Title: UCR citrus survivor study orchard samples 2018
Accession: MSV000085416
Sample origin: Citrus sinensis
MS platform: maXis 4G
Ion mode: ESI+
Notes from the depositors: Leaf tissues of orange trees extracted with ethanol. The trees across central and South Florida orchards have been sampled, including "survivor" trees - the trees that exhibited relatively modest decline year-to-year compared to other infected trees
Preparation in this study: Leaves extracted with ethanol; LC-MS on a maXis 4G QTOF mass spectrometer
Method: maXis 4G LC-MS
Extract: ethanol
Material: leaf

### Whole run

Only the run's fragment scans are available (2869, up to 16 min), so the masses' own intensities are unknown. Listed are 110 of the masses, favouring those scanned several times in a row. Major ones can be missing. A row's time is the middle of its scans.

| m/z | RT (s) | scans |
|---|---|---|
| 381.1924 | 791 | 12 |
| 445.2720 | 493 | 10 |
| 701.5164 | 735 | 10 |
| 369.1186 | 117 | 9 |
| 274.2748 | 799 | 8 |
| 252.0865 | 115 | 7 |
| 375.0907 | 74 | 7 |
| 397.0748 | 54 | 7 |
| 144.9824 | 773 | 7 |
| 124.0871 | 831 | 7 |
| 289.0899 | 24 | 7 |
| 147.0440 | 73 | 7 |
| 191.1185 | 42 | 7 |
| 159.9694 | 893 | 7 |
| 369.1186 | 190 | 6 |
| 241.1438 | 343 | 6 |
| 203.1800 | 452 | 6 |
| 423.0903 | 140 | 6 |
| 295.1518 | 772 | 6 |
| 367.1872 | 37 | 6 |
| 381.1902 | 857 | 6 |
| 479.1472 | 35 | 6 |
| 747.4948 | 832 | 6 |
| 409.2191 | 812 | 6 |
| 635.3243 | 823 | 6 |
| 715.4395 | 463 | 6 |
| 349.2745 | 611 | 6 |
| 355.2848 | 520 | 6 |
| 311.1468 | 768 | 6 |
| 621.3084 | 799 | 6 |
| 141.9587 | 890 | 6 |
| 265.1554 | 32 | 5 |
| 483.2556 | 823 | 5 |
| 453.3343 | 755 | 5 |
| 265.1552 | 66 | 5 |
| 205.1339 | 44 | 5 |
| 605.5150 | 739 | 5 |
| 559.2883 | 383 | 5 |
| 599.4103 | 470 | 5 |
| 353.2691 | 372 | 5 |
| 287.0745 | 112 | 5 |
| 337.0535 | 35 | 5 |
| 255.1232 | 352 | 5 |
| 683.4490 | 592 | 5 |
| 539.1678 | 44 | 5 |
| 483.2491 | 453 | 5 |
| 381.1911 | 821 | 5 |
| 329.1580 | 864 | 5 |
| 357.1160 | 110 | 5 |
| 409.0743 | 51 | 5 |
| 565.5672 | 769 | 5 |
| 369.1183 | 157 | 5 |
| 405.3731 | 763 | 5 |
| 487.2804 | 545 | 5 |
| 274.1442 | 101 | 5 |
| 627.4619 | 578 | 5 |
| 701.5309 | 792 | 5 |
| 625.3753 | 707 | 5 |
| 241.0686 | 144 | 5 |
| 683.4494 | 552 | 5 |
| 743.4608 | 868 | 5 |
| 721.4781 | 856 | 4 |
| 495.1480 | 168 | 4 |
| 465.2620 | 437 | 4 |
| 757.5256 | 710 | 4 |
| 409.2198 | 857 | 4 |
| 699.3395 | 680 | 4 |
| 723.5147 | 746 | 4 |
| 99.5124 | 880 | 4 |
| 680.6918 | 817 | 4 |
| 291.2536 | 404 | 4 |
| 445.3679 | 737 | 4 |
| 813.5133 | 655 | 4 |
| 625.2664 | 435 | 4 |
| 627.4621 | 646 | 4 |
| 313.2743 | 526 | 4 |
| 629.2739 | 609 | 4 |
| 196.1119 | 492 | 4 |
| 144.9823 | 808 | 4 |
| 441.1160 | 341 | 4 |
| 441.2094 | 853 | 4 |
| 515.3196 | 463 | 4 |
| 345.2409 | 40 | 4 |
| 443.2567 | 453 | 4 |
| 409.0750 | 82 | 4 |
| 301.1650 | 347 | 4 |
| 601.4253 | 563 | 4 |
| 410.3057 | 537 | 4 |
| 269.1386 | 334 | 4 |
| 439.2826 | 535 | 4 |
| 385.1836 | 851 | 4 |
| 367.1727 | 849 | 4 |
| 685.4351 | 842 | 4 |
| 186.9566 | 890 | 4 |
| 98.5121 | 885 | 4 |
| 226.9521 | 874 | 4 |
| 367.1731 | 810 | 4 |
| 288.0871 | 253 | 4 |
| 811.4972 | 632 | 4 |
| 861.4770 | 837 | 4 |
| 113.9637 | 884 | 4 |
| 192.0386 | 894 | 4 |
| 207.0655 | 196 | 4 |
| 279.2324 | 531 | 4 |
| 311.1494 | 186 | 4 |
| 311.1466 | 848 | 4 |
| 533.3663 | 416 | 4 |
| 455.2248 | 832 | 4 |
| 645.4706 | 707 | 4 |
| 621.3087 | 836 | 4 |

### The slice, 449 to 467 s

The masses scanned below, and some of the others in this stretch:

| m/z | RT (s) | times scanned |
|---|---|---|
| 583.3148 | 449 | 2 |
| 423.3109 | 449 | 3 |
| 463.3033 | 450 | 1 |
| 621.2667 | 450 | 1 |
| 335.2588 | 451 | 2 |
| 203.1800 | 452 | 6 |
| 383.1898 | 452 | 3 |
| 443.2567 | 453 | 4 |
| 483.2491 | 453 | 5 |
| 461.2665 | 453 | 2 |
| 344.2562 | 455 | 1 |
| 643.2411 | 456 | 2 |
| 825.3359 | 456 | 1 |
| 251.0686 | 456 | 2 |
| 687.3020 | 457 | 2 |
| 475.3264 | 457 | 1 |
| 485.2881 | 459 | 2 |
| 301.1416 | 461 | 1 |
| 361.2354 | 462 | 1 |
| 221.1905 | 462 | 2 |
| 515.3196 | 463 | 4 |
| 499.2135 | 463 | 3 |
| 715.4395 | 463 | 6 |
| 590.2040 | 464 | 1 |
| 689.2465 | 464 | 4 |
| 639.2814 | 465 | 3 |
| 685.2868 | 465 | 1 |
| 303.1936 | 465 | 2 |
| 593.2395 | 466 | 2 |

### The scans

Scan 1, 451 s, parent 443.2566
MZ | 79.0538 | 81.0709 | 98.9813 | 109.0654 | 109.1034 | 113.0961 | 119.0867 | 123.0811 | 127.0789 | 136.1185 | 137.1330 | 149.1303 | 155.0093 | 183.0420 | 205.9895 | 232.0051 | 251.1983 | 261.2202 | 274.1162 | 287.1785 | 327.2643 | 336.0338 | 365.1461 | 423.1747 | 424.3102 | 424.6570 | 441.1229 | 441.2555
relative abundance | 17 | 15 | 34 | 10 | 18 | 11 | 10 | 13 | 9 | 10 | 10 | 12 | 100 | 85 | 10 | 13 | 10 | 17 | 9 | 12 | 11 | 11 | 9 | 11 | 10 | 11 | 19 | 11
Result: Tentative composition C23H40O6P+. Another ion of the same compound would help confirm this.

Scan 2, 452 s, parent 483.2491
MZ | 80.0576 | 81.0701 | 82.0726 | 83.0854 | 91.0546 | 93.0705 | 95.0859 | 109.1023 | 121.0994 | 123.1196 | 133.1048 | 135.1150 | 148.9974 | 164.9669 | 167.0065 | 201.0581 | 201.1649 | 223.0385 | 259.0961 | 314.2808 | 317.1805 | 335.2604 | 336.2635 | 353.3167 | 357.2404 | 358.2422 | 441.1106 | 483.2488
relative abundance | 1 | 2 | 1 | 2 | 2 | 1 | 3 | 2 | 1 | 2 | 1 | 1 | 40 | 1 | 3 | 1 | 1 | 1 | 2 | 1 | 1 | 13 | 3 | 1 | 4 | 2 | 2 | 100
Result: Fragment formulas: 259.0961 C15H15O4+, 148.9974 C2H7NaO4P+, 95.0859 C7H11+. Tentatively CCC=CCC=CCC=CCCCCCCCC(=O)OCC(O)COP(=O)(O)OCC or a related isomer (C23H41O7P, [M+Na]+). Likely class: Glycerophospholipids.
Structure candidates for C23H41O7P [M+Na]+, most likely first:
- 0.43 CCC=CCC=CCC=CCCCCCCCC(=O)OCC(O)COP(=O)(O)OCC
- 0.03 CCC=CCC=CCC=CCCCCCCCC(=O)OC(CO)COP(=O)(O)OCC (in silico)
- 0.54 none of these

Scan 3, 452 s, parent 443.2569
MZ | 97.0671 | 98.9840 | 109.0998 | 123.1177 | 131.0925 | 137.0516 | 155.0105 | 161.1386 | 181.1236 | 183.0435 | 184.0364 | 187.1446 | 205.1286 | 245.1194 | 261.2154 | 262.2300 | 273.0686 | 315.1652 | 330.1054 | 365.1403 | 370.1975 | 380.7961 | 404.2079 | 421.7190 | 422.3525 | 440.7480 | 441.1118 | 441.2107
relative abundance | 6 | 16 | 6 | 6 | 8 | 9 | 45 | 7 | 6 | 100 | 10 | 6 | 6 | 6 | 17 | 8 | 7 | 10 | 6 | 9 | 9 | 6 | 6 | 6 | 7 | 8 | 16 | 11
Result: Tentative composition C23H40O6P+. Another ion of the same compound would help confirm this.

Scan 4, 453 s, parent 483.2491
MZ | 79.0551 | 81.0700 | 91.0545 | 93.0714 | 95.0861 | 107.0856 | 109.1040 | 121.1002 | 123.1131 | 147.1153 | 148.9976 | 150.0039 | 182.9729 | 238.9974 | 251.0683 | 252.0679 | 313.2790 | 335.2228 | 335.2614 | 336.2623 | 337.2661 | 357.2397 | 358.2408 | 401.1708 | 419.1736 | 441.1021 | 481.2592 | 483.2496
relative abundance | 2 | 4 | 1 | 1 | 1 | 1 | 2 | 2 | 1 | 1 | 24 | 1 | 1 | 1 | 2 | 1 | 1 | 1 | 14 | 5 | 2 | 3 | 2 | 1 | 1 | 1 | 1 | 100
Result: Fragments: 148.9976 C2H7NaO4P+, 91.0545 C7H7+, 81.0700 C6H9+, 79.0551 C6H7+. Tentatively CCC=CCC=CCC=CCCCCCCCC(=O)OCC(O)COP(=O)(O)OCC or a related isomer (C23H41O7P, [M+Na]+). Likely class: Glycerophospholipids.
Structure candidates for C23H41O7P [M+Na]+, most likely first:
- 0.43 CCC=CCC=CCC=CCCCCCCCC(=O)OCC(O)COP(=O)(O)OCC
- 0.03 CCC=CCC=CCC=CCCCCCCCC(=O)OC(CO)COP(=O)(O)OCC (in silico)
- 0.54 none of these

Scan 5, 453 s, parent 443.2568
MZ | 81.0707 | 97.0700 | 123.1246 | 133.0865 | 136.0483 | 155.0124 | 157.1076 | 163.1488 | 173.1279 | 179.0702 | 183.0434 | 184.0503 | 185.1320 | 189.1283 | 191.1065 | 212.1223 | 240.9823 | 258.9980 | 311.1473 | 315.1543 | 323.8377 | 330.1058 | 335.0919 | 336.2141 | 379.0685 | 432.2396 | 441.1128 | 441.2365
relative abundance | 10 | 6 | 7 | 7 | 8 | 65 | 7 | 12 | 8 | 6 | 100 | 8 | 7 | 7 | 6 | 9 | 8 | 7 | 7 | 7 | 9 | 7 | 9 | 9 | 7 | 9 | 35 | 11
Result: Tentative composition C23H40O6P+. Another ion of the same compound would help confirm this.

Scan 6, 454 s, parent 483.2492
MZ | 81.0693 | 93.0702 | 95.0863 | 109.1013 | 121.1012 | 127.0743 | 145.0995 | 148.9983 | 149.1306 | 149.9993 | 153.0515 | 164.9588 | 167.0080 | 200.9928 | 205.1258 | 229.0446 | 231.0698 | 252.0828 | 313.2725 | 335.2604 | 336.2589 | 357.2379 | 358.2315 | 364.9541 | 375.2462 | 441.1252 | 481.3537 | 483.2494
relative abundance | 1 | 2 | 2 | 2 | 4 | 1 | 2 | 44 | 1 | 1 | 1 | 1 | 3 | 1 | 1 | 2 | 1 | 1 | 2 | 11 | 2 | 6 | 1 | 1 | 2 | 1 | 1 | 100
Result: Tentatively CCC=CCC=CCC=CCCCCCCCC(=O)OCC(O)COP(=O)(O)OCC or a related isomer (C23H41O7P, [M+Na]+). Likely class: Glycerophospholipids.
Structure candidates for C23H41O7P [M+Na]+, most likely first:
- 0.43 CCC=CCC=CCC=CCCCCCCCC(=O)OCC(O)COP(=O)(O)OCC
- 0.03 CCC=CCC=CCC=CCCCCCCCC(=O)OC(CO)COP(=O)(O)OCC (in silico)
- 0.54 none of these

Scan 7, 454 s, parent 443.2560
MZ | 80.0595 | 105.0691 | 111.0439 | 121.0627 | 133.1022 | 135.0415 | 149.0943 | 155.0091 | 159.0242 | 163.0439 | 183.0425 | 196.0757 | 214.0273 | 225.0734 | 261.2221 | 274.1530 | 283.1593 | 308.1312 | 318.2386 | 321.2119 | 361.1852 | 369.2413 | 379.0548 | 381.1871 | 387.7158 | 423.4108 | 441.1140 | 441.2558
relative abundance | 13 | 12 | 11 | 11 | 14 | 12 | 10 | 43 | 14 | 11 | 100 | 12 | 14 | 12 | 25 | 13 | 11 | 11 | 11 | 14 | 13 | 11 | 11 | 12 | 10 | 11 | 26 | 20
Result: Tentative composition C23H40O6P+. Another ion of the same compound would help confirm this.

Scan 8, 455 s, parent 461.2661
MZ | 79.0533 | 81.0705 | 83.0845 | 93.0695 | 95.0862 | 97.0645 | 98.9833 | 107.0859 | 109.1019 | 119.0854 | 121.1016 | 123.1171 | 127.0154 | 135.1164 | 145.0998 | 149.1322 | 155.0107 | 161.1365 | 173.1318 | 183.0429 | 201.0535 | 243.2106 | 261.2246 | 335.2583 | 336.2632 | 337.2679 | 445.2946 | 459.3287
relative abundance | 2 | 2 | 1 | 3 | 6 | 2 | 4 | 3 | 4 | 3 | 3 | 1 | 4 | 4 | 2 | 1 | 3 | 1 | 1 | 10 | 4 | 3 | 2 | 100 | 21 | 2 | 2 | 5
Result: Appears at about the same time as scan 2, and together they fit one molecule, C23H41O7P, as [M+Na]+ there and [M+H]+ here. That would make the ion C23H42O7P+.
Structure candidates for C23H41O7P [M+H]+, most likely first:
- 0.44 CCC=CCC=CCC=CCCCCCCCC(=O)OCC(O)COP(=O)(O)OCC
- 0.04 CCC=CCC=CCC=CCCCCCCCC(=O)OC(CO)COP(=O)(O)OCC (in silico)
- 0.52 none of these

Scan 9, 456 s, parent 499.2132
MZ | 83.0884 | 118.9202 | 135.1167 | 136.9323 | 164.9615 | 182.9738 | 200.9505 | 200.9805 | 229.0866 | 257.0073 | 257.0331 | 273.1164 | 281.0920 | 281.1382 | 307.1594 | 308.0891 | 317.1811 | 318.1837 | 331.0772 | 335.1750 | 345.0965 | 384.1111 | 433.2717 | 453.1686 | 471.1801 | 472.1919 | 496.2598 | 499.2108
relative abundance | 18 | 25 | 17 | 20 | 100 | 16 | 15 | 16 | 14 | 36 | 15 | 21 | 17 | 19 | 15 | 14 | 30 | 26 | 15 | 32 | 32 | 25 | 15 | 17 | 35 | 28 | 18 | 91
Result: Tentative composition C23H37N2O6P2+. A better scan would help confirm this.

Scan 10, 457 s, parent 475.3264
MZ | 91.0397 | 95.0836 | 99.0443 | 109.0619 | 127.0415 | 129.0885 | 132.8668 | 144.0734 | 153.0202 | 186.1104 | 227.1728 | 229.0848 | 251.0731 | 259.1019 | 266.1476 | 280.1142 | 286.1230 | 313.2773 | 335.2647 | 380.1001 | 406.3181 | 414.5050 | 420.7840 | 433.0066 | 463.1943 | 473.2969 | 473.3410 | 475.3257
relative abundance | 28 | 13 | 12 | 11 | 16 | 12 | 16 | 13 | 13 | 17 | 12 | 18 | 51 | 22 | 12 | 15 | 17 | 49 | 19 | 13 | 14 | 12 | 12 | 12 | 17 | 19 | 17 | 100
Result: Tentative composition C25H47O8+. A better scan would help confirm this. Much of the strong signal is not assigned to this ion.

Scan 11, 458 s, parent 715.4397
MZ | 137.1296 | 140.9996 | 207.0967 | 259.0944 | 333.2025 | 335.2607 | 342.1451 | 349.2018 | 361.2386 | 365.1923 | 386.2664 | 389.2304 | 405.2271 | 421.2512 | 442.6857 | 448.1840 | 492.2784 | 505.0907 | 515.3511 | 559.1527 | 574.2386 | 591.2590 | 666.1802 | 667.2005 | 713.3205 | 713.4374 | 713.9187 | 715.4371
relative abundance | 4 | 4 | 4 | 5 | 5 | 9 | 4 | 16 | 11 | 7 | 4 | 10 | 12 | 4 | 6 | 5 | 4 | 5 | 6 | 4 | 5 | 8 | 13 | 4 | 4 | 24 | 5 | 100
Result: Tentative composition C39H64NaO10+. A better scan would help confirm this.

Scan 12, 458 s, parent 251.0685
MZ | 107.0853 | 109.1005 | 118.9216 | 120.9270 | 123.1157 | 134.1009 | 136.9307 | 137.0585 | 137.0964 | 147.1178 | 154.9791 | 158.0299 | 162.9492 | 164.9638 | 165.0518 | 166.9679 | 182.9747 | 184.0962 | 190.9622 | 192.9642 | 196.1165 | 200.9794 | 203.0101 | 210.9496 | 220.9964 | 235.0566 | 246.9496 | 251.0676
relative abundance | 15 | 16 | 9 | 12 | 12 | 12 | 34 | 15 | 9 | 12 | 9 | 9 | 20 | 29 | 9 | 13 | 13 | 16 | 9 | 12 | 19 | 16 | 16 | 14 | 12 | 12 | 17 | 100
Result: Low-mass fragments fit 137.0964 C9H13O+, 107.0853 C8H11+. Formula: undetermined. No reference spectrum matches.

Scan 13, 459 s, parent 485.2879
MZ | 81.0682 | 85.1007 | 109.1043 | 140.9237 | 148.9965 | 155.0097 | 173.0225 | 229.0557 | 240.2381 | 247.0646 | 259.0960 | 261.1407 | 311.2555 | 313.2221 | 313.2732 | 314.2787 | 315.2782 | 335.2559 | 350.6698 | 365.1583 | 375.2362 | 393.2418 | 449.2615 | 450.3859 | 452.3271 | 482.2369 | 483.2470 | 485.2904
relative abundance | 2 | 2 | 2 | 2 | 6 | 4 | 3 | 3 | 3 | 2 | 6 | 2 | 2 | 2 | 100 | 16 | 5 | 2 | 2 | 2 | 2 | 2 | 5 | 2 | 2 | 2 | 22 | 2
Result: Probably LPG 16:0, C22H45O9P, as [M+H]+. A better scan would help confirm this.

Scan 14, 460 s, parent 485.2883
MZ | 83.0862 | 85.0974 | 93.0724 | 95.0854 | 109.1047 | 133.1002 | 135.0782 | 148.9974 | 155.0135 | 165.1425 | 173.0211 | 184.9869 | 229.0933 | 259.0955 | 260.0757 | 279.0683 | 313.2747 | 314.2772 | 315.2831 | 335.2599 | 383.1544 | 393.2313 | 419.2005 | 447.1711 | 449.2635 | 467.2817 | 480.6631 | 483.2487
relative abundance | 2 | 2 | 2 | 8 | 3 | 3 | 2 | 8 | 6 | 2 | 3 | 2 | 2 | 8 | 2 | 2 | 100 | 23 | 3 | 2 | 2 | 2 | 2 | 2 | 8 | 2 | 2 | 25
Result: Fragment formulas: 313.2747 C19H37O3+, 95.0854 C7H11+. Probably LPG 16:0, C22H45O9P, as [M+H]+.

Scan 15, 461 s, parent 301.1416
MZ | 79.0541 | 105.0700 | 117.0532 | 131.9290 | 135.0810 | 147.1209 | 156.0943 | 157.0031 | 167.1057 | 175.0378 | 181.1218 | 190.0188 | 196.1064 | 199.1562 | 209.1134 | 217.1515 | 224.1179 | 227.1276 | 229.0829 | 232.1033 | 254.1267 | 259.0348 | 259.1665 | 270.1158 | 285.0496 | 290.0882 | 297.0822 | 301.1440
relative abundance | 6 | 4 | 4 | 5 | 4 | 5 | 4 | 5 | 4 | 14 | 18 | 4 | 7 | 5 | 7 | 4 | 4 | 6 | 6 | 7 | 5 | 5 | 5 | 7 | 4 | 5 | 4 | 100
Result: Low-mass fragments fit 135.0810 C9H11O+, 105.0700 C8H9+, 79.0541 C6H7+. Formula: undetermined. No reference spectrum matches.

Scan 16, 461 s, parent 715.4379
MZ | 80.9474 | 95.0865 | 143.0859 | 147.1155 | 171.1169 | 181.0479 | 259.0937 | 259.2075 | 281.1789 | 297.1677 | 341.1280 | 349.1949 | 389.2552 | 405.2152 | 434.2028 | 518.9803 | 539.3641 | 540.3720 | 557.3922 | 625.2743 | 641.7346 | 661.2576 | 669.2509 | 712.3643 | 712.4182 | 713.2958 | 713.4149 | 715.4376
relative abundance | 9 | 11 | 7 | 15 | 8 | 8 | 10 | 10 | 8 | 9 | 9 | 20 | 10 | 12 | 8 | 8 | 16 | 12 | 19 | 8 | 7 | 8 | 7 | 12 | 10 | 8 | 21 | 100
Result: Tentative composition C39H64NaO10+. A better scan would help confirm this.

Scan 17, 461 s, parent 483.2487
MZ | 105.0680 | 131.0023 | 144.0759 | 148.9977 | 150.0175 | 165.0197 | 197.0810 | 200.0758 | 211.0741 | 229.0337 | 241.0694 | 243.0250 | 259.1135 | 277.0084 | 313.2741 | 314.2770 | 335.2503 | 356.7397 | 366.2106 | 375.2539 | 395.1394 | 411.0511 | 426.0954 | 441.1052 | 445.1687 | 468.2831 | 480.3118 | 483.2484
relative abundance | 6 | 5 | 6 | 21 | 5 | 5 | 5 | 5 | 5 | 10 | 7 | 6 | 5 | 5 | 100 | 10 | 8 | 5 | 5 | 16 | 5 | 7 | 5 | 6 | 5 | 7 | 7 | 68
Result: Tentatively CCC=CCC=CCC=CCCCCCCCC(=O)OCC(O)COP(=O)(O)OCC or a related isomer (C23H41O7P, [M+Na]+). Likely class: Glycerophospholipids. A better scan would help confirm this.
Structure candidates for C23H41O7P [M+Na]+, most likely first:
- 0.39 CCC=CCC=CCC=CCCCCCCCC(=O)OCC(O)COP(=O)(O)OCC
- 0.61 none of these

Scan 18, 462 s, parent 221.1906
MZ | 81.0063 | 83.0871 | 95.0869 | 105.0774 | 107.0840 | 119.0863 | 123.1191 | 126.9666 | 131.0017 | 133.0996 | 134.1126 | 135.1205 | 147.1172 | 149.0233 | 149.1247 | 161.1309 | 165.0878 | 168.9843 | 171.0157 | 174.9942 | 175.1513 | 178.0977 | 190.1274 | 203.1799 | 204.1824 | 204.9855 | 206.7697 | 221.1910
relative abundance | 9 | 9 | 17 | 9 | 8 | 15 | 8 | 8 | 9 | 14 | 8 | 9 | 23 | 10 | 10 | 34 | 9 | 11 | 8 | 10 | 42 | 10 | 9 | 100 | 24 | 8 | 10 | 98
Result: Losses from the precursor: H2O to 203.1799. Assigned ions: 203.1799 C15H23+, 147.1172 C11H15+, 119.0863 C9H11+. The ion is C15H25O+.

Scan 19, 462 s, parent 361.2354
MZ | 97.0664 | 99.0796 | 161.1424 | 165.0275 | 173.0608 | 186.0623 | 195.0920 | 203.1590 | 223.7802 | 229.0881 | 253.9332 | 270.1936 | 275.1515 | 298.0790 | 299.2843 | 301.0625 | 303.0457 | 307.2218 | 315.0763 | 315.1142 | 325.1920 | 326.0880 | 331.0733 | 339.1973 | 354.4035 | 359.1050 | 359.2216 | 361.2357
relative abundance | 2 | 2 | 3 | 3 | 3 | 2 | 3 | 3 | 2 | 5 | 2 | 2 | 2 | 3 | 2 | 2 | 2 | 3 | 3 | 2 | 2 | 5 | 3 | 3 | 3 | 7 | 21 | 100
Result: Tentative composition C20H34NaO4+. A better scan would help confirm this.

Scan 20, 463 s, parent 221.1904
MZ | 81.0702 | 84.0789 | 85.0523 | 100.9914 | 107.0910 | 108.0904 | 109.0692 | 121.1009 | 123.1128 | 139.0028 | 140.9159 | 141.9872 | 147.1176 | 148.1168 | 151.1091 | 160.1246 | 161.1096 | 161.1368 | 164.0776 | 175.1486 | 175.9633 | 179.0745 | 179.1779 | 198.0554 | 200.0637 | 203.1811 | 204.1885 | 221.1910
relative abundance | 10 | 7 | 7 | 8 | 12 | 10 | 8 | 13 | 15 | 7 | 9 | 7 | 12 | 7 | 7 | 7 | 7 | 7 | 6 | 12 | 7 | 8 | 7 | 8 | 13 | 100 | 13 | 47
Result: Losses from the precursor: C2H6O to 175.1486. Assigned product ions: 175.1486 C13H19+, 147.1176 C11H15+, 121.1009 C9H13+, 81.0702 C6H9+. The ion is C15H25O+.

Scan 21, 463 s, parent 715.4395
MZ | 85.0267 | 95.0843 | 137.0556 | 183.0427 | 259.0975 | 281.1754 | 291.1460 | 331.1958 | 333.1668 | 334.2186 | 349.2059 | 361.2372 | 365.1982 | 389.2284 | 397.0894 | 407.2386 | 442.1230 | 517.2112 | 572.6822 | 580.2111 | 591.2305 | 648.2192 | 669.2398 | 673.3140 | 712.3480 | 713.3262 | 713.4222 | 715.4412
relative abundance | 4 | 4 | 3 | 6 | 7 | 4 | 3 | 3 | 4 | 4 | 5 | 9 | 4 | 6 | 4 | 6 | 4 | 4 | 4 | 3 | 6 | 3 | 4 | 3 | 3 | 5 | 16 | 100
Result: Tentative composition C39H64NaO10+. A better scan would help confirm this.

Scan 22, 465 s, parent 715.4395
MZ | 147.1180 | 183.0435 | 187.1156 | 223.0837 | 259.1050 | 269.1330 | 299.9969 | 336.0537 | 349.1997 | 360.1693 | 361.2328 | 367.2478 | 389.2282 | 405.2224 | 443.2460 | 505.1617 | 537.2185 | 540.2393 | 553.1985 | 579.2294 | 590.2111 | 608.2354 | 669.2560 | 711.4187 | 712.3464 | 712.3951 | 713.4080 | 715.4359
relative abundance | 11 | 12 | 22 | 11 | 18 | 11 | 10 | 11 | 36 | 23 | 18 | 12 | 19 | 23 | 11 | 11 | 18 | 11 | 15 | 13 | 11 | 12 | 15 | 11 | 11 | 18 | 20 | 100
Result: Tentative composition C39H64NaO10+. A better scan would help confirm this.

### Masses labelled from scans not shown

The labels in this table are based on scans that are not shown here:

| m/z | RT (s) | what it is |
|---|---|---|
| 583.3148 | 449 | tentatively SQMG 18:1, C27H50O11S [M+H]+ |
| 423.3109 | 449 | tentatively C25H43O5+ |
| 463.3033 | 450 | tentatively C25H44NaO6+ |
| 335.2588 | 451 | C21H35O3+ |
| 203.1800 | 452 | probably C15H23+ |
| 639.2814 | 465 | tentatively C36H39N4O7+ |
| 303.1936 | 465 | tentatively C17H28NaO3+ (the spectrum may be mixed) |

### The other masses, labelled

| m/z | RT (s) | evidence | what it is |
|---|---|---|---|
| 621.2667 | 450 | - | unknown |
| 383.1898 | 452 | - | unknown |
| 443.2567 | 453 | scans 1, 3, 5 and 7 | tentatively C23H40O6P+ |
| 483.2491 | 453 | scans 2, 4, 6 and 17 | tentatively CCC=CCC=CCC=CCCCCCCCC(=O)OCC(O)COP(=O)(O)OCC or an isomer, C23H41O7P [M+Na]+ |
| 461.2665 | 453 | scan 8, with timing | probably [M+H]+ of the molecule that gives 483.2491 (tentatively CCC=CCC=CCC=CCCCCCCCC(=O)OCC(O)COP(=O)(O)OCC or an isomer) |
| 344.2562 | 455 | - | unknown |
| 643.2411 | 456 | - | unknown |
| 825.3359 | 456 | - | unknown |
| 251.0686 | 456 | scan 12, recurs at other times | unknown (perhaps background, or a peak's tail) |
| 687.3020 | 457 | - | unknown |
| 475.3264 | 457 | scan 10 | tentatively C25H47O8+ (the spectrum may be mixed) |
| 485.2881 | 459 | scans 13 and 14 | likely LPG 16:0, C22H45O9P [M+H]+ |
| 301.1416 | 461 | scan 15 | unknown |
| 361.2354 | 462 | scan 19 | tentatively C20H34NaO4+ |
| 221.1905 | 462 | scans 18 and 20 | probably C15H25O+ |
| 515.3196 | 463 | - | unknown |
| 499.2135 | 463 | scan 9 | tentatively C23H37N2O6P2+ |
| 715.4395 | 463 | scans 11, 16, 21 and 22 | tentatively C39H64NaO10+ |
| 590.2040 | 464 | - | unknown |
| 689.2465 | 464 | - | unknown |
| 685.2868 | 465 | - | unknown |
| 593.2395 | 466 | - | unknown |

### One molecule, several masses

- At 453 s, 2 masses probably come from one molecule, tentatively CCC=CCC=CCC=CCCCCCCCC(=O)OCC(O)COP(=O)(O)OCC or an isomer (C23H41O7P): 483.2491 [M+Na]+ and 461.2665 [M+H]+.